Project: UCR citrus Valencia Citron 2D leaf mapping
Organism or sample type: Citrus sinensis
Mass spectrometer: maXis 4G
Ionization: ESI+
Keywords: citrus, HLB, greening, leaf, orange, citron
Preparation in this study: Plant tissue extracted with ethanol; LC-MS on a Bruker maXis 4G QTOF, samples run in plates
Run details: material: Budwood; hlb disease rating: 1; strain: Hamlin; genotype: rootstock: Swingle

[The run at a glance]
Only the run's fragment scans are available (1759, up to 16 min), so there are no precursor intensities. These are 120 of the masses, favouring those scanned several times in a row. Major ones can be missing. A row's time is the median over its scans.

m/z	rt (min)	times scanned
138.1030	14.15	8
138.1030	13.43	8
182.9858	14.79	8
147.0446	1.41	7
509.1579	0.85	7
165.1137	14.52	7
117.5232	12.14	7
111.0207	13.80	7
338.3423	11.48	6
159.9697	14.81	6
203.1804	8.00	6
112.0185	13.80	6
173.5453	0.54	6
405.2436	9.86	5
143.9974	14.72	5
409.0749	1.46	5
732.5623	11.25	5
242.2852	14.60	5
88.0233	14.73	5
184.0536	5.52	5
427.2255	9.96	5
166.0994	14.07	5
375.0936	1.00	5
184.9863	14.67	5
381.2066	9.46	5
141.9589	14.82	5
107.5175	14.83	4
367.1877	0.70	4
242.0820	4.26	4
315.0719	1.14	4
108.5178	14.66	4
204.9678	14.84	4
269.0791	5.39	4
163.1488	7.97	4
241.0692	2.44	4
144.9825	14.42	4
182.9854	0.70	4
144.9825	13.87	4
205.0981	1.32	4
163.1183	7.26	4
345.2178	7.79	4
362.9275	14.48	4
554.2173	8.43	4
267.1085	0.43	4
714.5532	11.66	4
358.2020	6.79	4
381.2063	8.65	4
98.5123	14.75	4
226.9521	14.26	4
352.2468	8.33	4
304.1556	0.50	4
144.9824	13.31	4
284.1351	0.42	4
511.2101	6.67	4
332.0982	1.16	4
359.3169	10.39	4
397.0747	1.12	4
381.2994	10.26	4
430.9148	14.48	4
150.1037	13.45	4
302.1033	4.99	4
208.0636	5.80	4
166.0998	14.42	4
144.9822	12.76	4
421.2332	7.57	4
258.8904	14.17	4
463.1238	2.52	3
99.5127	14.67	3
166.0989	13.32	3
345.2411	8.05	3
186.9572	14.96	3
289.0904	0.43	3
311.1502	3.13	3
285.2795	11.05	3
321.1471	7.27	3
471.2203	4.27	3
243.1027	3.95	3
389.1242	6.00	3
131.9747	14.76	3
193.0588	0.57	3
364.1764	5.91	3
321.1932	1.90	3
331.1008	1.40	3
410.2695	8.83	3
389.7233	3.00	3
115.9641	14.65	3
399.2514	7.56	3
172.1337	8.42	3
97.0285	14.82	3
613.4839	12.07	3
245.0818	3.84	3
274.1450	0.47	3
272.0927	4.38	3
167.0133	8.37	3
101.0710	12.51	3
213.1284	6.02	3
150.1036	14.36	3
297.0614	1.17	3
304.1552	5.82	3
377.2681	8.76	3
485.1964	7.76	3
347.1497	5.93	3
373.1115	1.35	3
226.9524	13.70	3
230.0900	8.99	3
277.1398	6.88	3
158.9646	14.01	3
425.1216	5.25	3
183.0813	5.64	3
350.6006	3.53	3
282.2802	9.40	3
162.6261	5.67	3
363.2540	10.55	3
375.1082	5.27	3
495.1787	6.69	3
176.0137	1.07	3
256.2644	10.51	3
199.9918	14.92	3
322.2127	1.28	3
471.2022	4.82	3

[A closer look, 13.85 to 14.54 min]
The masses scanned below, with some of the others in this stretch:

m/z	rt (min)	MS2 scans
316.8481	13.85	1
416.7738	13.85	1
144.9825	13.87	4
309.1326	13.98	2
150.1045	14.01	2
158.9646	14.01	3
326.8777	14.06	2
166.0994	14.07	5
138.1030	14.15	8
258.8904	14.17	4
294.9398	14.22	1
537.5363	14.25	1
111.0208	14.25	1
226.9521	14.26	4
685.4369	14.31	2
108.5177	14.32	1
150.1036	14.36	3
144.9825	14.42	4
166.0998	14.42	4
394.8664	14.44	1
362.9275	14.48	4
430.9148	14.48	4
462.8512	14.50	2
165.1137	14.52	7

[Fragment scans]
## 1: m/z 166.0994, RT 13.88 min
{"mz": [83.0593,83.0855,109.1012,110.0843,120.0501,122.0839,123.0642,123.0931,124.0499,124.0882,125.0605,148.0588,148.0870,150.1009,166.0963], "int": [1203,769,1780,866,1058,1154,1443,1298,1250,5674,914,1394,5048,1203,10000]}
Losses from the precursor: C2H2O to 124.0882, HNCO to 123.0931. Fragments with one fitting formula: 148.0870 C8H10N3+, 125.0605 C7H9O2+, 109.1012 C8H13+, 83.0855 C6H11+.

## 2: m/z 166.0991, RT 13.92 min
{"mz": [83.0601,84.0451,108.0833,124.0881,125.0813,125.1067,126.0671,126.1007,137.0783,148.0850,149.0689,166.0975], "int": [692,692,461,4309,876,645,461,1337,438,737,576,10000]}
C8H12N3O+; most likely C8H11N3O as [M+H]+. No structure assigned. A better scan would help confirm this.
Peak formulas, by exact mass:
- m/z 83.0601 C4H7N2+ loss of C4H5NO
- m/z 84.0451 C4H6NO+ loss of C4H6N2
- m/z 124.0881 C6H10N3+ loss of C2H2O
- m/z 126.0671 C5H8N3O+ loss of C3H4
- m/z 166.0975 C8H12N3O+ precursor
Possible structures for C8H11N3O [M+H]+ (probability):
- N-(2,5-dimethylpyrimidin-4-yl)acetamide, CC(=O)Nc1nc(C)ncc1C (in silico), p=0.06
- CC(=O)Nc1cnc(C)nc1C (in silico), p=0.03
- CC(=O)Nc1nc(C)cnc1C (in silico), p=0.03
- something else, p=0.88

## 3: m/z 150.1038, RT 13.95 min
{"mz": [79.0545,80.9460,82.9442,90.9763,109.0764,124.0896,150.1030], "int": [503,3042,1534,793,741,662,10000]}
Best ion formula, uncertain: C8H12N3+. A better scan would help confirm this.

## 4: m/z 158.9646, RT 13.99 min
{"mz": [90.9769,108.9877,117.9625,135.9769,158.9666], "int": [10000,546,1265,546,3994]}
Reads as salt cluster ion.

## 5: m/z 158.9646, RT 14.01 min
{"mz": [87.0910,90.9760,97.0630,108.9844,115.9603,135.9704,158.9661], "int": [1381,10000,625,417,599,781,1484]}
Reads as salt cluster ion. A better scan would help confirm this.

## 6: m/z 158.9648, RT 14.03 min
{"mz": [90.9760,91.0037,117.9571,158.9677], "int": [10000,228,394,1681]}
Reads as salt cluster ion. A better scan would help confirm this.

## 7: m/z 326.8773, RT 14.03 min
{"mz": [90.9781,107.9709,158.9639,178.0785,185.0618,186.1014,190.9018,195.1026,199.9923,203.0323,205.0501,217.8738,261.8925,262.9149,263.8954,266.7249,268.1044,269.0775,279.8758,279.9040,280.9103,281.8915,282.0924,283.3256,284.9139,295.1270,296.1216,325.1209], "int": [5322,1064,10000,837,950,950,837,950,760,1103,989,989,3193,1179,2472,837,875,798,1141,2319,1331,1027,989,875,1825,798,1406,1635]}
Probably not a sample metabolite as such: salt cluster ion, C2H4O4Cl2F3Na3K+. A better scan would help confirm this.

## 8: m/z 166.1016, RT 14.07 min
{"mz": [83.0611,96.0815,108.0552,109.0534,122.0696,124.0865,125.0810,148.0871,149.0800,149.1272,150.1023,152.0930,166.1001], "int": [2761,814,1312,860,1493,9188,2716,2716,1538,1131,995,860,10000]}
No confident match or formula.

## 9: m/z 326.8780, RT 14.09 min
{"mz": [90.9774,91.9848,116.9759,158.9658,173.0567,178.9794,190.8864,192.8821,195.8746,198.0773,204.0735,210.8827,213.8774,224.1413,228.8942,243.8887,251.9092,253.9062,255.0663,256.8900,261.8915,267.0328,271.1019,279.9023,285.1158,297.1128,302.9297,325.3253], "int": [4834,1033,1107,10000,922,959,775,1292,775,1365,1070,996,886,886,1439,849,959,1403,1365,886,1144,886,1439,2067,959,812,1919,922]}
Reads as inorganic or metal-containing ion. A better scan would help confirm this.

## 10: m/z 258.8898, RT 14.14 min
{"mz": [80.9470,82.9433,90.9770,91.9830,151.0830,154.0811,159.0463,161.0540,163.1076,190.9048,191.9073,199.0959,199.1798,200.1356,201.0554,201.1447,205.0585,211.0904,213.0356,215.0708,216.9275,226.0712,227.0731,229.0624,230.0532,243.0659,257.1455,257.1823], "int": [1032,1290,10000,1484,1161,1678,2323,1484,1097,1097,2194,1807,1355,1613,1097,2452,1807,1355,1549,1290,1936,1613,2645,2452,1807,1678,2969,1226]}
Probably not a sample metabolite as such: salt cluster ion, CH5O4Cl2Na3K+. A better scan would help confirm this.

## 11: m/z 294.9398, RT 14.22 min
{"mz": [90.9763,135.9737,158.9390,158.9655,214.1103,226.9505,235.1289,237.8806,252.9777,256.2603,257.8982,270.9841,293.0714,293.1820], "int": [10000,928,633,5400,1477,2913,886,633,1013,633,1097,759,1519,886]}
Reads as salt cluster ion.

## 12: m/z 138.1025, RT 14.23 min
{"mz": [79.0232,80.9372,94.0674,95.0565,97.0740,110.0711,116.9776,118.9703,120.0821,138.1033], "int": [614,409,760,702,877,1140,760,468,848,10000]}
Best ion formula, uncertain: C7H12N3+.

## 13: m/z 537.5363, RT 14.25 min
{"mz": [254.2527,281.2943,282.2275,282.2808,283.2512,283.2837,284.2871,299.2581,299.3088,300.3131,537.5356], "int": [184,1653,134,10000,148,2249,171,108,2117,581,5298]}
[M+H]+ of C34H68N2O2; a weak lead is N-[2-(hexadecanoylamino)ethyl]hexadecanamide, CCCCCCCCCCCCCCCC(=O)NCCNC(=O)CCCCCCCCCCCCCCC or something close to it. Class: Fatty Acyls.
Peak formulas, by exact mass:
- m/z 281.2943 C18H37N2+
- m/z 282.2808 C18H36NO+
- m/z 537.5356 C34H69N2O2+ precursor

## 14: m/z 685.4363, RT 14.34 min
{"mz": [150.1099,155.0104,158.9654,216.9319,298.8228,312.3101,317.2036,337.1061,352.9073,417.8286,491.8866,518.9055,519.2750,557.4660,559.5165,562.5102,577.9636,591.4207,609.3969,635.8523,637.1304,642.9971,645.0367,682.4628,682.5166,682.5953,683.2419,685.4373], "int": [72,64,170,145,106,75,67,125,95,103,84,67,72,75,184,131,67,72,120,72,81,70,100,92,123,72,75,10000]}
Composition C42H63NaO4P+; not identified further. This ion alone may not settle the call.

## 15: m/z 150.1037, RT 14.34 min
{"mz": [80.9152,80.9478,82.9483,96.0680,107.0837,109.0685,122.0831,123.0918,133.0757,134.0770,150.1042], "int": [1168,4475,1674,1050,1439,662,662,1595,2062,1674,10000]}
C8H12N3+; most likely C8H11N3 as [M+H]+. No structure assigned.

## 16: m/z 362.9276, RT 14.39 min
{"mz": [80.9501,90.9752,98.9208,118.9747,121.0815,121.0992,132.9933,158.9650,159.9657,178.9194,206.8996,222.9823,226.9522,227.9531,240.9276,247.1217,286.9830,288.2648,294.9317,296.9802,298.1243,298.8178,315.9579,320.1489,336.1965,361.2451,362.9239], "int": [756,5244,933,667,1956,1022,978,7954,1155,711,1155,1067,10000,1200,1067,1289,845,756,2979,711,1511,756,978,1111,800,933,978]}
Reads as salt cluster ion. A better scan would help confirm this.

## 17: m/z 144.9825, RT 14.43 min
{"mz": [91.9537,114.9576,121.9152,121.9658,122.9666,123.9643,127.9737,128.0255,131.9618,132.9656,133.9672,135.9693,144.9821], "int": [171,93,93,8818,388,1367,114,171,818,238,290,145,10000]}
Reads as inorganic or metal-containing ion.

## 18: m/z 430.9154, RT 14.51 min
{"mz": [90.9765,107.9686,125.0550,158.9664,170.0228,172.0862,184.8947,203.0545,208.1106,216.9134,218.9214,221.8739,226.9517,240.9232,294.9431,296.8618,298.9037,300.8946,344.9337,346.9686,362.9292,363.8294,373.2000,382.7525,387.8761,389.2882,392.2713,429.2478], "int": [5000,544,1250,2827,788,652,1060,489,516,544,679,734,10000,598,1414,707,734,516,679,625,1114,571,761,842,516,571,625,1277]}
Reads as salt cluster ion. A better scan would help confirm this.

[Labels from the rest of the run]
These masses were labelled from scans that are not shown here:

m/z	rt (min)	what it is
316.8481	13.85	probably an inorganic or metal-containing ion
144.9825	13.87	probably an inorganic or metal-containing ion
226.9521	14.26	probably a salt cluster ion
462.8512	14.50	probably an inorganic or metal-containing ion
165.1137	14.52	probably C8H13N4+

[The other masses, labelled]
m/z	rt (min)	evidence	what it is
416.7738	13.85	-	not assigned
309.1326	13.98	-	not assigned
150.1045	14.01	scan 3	tentatively C8H12N3+
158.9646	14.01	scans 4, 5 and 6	probably a salt cluster ion
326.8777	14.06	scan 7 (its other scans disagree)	probably a salt cluster ion
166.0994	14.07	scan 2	probably C8H11N3O [M+H]+
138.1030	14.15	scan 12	tentatively C7H12N3+
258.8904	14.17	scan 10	probably a salt cluster ion
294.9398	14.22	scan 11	probably a salt cluster ion
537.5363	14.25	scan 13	tentatively N-[2-(hexadecanoylamino)ethyl]hexadecanamide or an isomer, C34H68N2O2 [M+H]+, usually a lab contaminant
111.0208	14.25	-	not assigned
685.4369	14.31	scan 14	probably C42H63NaO4P+
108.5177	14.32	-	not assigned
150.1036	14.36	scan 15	probably C8H11N3 [M+H]+
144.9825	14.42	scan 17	probably an inorganic or metal-containing ion
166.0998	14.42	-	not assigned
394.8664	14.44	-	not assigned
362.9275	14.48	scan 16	probably a salt cluster ion
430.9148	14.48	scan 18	probably a salt cluster ion